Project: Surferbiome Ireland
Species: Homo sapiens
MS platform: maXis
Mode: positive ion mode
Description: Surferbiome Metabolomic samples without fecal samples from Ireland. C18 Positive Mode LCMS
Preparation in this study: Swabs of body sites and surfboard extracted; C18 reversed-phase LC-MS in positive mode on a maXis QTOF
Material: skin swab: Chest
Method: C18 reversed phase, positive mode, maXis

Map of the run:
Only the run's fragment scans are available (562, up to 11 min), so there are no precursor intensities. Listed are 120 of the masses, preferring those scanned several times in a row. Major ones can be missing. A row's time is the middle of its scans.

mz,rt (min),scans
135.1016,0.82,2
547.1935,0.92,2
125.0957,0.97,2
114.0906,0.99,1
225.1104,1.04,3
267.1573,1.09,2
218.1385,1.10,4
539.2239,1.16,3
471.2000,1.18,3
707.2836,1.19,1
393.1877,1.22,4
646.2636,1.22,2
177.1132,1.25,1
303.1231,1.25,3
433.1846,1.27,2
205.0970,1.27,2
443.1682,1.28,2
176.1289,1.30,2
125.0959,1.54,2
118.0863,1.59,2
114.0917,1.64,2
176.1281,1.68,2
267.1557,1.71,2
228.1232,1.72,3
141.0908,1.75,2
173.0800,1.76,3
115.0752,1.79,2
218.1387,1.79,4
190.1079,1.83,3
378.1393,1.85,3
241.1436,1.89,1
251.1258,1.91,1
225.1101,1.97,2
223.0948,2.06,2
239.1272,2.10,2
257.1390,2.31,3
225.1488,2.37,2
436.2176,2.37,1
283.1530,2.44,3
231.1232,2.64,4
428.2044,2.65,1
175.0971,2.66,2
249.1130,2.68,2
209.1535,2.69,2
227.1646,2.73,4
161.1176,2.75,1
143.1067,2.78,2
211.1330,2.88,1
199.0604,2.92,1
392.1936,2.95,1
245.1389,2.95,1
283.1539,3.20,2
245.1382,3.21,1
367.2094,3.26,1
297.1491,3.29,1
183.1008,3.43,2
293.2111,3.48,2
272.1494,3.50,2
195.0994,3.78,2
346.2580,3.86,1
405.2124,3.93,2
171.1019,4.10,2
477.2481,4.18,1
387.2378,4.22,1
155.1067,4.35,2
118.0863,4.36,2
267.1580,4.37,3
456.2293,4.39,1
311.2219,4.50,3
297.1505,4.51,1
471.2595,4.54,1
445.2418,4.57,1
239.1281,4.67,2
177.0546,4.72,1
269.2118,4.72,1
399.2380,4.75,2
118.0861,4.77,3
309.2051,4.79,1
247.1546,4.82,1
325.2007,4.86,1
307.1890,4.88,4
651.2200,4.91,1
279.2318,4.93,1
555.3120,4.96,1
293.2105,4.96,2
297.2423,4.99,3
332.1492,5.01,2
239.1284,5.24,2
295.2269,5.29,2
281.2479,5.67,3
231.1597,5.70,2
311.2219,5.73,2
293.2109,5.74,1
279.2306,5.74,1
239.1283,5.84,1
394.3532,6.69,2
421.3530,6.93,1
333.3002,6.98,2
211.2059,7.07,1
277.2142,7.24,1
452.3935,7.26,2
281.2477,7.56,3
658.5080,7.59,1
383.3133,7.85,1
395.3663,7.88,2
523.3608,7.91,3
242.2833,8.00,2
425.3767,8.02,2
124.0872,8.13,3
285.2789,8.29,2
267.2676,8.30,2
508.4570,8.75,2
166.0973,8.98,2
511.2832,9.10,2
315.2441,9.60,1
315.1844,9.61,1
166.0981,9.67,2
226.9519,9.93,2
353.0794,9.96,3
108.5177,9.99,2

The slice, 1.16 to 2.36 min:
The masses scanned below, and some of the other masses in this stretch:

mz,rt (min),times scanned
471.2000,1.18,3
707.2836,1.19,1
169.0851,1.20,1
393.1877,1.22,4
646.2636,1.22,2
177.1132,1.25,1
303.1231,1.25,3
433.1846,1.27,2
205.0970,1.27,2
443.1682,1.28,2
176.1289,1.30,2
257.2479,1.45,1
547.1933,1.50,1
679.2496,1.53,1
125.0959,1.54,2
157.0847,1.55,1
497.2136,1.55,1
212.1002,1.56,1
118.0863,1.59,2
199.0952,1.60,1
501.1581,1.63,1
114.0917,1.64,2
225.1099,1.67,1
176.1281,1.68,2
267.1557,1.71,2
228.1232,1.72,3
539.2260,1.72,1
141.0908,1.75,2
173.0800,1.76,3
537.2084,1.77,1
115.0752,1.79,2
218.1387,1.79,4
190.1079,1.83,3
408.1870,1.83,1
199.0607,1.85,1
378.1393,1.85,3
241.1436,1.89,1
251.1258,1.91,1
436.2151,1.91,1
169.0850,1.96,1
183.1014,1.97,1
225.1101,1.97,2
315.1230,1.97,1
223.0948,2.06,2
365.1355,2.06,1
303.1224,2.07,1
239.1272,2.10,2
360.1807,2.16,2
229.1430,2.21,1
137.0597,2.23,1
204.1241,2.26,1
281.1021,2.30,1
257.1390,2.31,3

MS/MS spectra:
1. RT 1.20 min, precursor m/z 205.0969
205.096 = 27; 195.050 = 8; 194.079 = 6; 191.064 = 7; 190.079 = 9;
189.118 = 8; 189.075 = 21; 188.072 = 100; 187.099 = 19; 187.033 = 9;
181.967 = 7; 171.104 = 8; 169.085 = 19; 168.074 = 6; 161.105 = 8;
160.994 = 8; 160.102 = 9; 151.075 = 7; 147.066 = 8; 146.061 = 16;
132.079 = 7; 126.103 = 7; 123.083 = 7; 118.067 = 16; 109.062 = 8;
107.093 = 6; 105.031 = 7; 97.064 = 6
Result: The ion is C11H13N2O2+. Estimated probability 0.98.
Peak assignments:
  97.064 = C6H9O+
  151.075 = C9H11O2+
  188.072 = C11H10NO2+
  205.096 = C11H13N2O2+ precursor

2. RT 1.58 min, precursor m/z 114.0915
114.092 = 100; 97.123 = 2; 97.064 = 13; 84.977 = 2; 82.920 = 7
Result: The ion is C6H12NO+. Estimated probability 0.98.
Peak assignments:
  97.064 = C6H9O+
  114.092 = C6H12NO+ precursor

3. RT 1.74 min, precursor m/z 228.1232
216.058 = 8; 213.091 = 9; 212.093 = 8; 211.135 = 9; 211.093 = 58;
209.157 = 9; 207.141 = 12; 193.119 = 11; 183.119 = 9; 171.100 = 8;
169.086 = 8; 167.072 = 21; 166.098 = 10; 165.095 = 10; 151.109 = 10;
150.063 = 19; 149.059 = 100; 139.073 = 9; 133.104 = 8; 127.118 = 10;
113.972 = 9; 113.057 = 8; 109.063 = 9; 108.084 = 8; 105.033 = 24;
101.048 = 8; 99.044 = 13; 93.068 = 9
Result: The ion is C11H18NO4+. Estimated probability 0.97.
Peak assignments:
  99.044 = C5H7O2+
  105.033 = C7H5O+
  149.059 = C9H9O2+
  169.086 = C9H13O3+
  212.093 = C10H14NO4+

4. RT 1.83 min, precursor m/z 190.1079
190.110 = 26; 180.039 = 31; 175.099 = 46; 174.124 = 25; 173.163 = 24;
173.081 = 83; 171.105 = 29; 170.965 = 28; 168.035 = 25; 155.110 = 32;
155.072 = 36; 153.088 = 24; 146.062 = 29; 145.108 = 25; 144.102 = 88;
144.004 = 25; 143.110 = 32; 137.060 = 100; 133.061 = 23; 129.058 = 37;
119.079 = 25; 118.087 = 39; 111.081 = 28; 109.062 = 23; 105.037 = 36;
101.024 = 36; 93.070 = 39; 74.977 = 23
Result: The ion is C8H16NO4+.

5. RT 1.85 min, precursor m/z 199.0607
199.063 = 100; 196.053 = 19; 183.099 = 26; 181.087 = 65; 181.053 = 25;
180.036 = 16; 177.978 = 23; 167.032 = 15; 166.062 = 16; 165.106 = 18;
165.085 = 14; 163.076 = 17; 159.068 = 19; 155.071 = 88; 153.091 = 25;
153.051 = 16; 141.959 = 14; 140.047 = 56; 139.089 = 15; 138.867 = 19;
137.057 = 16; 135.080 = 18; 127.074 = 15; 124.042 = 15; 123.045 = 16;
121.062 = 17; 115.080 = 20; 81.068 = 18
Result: Mass differences fit CO2 to 155.071. Low-mass fragments fit 155.071 C8H11O3+, 123.045 C7H7O2+. No formula scored well. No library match.

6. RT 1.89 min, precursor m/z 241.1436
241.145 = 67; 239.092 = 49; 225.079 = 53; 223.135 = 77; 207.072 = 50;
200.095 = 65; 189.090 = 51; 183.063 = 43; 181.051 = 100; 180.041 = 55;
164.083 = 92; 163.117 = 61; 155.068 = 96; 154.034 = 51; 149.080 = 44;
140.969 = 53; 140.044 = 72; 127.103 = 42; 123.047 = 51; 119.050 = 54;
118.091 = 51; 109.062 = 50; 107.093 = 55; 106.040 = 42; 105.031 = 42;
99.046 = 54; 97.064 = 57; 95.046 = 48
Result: Ion formula probably C13H21O4+. Much of the strong signal is not assigned to this ion.

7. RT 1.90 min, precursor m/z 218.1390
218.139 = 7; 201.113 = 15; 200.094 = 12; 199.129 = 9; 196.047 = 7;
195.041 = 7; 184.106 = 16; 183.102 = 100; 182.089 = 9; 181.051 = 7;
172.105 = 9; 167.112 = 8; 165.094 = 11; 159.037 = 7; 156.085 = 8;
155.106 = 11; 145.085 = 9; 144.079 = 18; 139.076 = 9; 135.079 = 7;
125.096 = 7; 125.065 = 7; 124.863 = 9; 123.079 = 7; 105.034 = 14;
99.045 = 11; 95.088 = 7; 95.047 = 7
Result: The ion is C10H20NO4+. Estimated probability 0.99.
Peak assignments:
  105.034 = C7H5O+
  125.096 = C8H13O+
  139.076 = C8H11O2+
  155.106 = C9H15O2+
  183.102 = C10H15O3+
  201.113 = C10H17O4+
  218.139 = C10H20NO4+ precursor

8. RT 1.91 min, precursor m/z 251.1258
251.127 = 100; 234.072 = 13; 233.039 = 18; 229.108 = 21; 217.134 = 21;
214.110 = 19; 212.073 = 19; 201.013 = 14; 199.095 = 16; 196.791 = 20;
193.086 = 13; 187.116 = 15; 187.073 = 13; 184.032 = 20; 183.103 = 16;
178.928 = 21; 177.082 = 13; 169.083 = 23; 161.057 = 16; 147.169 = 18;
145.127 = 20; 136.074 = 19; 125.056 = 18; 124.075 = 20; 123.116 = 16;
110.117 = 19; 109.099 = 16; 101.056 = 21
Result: Ion formula probably C12H20NaO4+. A better scan would help confirm this. Much of the strong signal is not assigned to this ion.

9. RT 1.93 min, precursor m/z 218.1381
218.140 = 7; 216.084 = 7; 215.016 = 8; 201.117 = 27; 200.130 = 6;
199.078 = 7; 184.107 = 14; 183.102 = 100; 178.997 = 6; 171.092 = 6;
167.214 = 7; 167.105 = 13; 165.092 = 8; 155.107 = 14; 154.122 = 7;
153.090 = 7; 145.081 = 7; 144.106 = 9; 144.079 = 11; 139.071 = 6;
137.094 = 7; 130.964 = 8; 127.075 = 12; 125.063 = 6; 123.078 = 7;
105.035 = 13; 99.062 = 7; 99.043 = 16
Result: Ion formula probably C10H20NO4+. Estimated probability 0.57.
Peak assignments:
  127.075 = C7H11O2+
  153.090 = C9H13O2+
  154.122 = C9H16NO+
  155.107 = C9H15O2+
  165.092 = C10H13O2+
  183.102 = C10H15O3+
  218.140 = C10H20NO4+ precursor

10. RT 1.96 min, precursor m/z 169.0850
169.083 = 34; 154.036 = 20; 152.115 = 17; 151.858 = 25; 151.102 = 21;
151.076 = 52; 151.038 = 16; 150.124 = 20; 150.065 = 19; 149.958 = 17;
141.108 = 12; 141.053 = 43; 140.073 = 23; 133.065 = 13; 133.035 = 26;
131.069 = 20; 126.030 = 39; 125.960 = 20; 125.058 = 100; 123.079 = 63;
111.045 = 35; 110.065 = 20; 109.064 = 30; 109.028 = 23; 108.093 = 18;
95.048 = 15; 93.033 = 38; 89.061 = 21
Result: Mass differences fit C2H4 to 141.053, CH2O2 to 123.079, C2H4O2 to 109.064. No formula scored well. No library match.

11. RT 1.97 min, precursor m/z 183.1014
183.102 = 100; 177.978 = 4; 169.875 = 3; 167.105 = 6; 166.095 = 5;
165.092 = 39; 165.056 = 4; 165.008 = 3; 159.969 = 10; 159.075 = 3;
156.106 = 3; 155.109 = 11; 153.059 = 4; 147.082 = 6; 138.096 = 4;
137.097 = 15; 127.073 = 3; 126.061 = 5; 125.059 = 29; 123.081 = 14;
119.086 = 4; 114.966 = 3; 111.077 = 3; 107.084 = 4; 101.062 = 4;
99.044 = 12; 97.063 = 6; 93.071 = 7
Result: Likely formula C10H14O3 ([M+H]+, ion C10H15O3+). A better scan would help confirm this. Estimated probability 0.84.
Peak assignments:
  93.071 = C7H9+
  99.044 = C5H7O2+
  119.086 = C9H11+
  123.081 = C8H11O+
  125.059 = C7H9O2+
  137.097 = C9H13O+
  165.092 = C10H13O2+
  183.102 = C10H15O3+ precursor

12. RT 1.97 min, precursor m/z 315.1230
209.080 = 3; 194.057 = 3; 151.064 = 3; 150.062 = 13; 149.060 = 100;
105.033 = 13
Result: Likely formula C18H18O5 ([M+H]+, ion C18H19O5+). A better scan would help confirm this. Estimated probability 0.78.
Peak assignments:
  105.033 = C7H5O+
  149.060 = C9H9O2+
Chance of each structure for C18H18O5 [M+H]+:
  Diethylene glycol dibenzoate, O=C(OCCOCCOC(=O)c1ccccc1)c1ccccc1 (0.15)
  not listed (0.85)

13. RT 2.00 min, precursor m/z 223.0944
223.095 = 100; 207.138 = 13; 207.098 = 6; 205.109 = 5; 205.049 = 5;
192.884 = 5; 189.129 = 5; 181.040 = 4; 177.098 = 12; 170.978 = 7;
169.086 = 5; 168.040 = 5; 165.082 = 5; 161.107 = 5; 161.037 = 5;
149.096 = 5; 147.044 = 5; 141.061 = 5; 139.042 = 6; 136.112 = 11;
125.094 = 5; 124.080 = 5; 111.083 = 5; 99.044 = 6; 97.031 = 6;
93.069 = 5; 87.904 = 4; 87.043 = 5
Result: Ion formula probably C10H16NaO4+. A better scan would help confirm this.

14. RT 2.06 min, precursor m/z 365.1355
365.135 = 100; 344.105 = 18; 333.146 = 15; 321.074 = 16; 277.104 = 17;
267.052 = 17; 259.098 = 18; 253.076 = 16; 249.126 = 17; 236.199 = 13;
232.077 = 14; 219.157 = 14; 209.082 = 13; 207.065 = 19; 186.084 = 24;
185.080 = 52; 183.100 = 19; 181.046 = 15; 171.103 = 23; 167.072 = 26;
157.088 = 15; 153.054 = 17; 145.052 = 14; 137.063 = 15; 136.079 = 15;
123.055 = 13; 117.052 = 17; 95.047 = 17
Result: Ion formula probably C20H22NaO5+. Another ion of the same compound would help confirm this.

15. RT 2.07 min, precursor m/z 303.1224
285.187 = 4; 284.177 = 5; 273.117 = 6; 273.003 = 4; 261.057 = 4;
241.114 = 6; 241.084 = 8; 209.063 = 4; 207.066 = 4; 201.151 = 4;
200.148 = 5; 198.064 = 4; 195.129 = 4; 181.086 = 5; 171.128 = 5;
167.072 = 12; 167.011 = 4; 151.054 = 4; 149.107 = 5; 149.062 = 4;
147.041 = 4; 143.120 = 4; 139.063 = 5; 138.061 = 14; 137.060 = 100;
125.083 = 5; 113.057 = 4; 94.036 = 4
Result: Ion formula probably C17H19O5+. Estimated probability 0.59.
Peak assignments:
  137.060 = C8H9O2+
  181.086 = C10H13O3+
  207.066 = C11H11O4+

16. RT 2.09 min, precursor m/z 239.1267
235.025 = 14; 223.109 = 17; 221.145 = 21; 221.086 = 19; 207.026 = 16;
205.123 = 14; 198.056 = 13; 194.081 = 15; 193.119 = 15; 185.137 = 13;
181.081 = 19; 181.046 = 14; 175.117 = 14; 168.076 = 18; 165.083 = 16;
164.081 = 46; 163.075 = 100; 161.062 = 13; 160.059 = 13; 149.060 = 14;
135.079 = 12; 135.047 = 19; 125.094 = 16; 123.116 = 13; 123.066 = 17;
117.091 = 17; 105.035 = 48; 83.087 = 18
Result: Ion formula probably C13H19O4+. A better scan would help confirm this.

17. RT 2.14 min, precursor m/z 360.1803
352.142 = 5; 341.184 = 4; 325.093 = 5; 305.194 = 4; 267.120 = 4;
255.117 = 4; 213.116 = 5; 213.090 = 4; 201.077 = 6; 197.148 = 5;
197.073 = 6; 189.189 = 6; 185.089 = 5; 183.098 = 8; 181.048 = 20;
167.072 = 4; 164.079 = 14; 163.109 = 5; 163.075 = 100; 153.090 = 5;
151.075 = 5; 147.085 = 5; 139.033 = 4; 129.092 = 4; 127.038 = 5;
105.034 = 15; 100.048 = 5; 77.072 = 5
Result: Ion formula probably C20H26NO5+. Estimated probability 0.69.
Peak assignments:
  105.034 = C7H5O+
  129.092 = C7H13O2+
  151.075 = C9H11O2+
  153.090 = C9H13O2+
  163.075 = C10H11O2+
  213.090 = C14H13O2+

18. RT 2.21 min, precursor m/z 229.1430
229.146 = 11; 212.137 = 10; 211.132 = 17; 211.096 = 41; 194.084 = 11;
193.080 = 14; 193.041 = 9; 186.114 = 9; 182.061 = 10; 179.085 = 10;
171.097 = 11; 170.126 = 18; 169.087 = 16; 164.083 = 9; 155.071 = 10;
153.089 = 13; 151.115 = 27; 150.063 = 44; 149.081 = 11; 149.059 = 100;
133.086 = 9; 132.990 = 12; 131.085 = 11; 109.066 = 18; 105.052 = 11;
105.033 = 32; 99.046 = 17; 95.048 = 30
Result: Ion formula probably C12H21O4+.

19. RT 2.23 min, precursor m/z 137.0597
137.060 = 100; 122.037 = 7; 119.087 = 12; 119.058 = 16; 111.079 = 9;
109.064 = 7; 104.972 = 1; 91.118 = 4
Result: The ion is C8H9O2+. A better scan would help confirm this.

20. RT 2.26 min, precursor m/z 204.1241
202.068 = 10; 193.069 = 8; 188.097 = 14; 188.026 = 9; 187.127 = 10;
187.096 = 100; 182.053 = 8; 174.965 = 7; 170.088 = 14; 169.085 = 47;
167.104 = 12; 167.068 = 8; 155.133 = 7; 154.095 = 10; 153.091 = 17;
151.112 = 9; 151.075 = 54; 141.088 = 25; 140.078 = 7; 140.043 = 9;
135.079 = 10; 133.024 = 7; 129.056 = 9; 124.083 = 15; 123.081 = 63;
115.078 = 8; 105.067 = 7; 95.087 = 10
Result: Likely formula C9H14O4 ([M+NH4]+, ion C9H18NO4+). A better scan would help confirm this. Estimated probability 0.90.
Peak assignments:
  123.081 = C8H11O+
  129.056 = C6H9O3+
  151.075 = C9H11O2+
  169.085 = C9H13O3+
  187.096 = C9H15O4+
Chance of each structure for C9H14O4 [M+NH4]+:
  5-(2-Methylpropyl)tetrahydro-2-oxo-3-furancarboxylic acid, CC(C)CC1CC(C(=O)O)C(=O)O1 (0.11)
  5-Butyltetrahydro-2-oxo-3-furancarboxylic acid, CCCCC1CC(C(=O)O)C(=O)O1 (0.04)
  3-(Carboxymethyl)-2,2-dimethylcyclobutanecarboxylic acid, CC1(C)C(CC(=O)O)CC1C(=O)O (0.03)
  4-butyl-5-oxooxolane-2-carboxylic acid, CCCCC1CC(C(=O)O)OC1=O (0.03)
  not listed (0.79)

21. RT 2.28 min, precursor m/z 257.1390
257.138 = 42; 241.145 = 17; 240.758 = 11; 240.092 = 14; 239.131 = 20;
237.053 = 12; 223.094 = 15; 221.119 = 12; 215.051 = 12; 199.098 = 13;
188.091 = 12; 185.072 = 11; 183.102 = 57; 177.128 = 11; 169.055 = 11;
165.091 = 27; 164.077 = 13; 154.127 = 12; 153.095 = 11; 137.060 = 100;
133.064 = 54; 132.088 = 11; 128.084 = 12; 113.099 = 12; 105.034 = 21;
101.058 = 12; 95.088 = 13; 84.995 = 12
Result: Likely formula C13H20O5 ([M+H]+, ion C13H21O5+).

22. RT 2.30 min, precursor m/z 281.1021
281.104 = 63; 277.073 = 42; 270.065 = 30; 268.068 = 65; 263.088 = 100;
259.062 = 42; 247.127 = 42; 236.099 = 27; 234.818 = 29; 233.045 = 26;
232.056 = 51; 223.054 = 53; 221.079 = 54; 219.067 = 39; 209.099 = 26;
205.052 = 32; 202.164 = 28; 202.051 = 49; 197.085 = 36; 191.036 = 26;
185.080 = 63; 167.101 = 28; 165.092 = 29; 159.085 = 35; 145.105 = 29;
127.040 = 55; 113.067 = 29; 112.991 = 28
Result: Ion formula probably C14H17O6+. A better scan would help confirm this. Much of the strong signal is not assigned to this ion.

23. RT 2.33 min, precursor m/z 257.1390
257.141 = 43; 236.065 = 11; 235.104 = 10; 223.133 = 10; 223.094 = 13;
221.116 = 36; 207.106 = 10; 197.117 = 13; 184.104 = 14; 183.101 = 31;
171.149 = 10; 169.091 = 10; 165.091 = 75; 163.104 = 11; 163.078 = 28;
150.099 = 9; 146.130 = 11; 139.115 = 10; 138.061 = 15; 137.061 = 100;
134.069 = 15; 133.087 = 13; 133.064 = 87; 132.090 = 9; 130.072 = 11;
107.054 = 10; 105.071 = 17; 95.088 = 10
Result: Ion formula probably C13H21O5+. Estimated probability 0.88.
Peak assignments:
  105.071 = C8H9+
  133.064 = C9H9O+
  133.087 = C6H13O3+
  137.061 = C8H9O2+
  165.091 = C10H13O2+
  183.101 = C10H15O3+
  197.117 = C11H17O3+
  221.116 = C13H17O3+
  257.141 = C13H21O5+ precursor

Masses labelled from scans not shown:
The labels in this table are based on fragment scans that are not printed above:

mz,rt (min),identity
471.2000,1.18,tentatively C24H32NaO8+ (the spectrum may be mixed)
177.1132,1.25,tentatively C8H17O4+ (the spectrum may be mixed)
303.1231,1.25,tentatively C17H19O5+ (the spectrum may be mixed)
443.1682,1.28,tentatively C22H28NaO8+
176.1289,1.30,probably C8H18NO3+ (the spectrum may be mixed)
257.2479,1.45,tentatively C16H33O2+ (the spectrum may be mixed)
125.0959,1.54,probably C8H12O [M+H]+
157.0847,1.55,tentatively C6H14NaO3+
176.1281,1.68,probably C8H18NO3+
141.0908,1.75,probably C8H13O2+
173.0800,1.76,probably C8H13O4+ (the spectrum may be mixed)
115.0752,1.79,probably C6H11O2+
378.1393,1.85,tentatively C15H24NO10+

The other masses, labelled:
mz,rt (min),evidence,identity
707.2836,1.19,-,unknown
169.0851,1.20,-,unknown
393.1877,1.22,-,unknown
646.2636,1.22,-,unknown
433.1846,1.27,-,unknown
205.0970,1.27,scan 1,C11H13N2O2+
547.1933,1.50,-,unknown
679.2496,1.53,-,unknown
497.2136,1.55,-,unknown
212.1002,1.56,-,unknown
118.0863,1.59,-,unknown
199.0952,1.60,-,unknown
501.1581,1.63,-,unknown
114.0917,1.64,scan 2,C6H12NO+
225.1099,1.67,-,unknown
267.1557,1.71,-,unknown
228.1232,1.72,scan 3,C11H18NO4+
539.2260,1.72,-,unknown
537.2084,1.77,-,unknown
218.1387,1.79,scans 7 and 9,C10H20NO4+
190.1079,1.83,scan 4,probably C8H16NO4+
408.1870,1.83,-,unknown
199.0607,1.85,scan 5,unknown
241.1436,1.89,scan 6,tentatively C13H21O4+ (the spectrum may be mixed)
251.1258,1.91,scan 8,tentatively C12H20NaO4+ (the spectrum may be mixed)
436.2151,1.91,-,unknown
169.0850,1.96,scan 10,unknown
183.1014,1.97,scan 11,probably C10H14O3 [M+H]+
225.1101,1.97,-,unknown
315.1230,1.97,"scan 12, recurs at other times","probably C18H18O5 [M+H]+ (perhaps background, or a peak's tail)"
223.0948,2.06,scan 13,tentatively C10H16NaO4+
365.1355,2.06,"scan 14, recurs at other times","tentatively C20H22NaO5+ (perhaps background, or a peak's tail)"
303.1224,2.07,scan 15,tentatively C17H19O5+
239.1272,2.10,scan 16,tentatively C13H19O4+
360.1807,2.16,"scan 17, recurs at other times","tentatively C20H26NO5+ (perhaps background, or a peak's tail)"
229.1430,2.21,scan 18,tentatively C12H21O4+
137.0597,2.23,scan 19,probably C8H9O2+
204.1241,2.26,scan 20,probably C9H14O4 [M+NH4]+
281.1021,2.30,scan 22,tentatively C14H17O6+ (the spectrum may be mixed)
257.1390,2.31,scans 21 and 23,probably C13H20O5 [M+H]+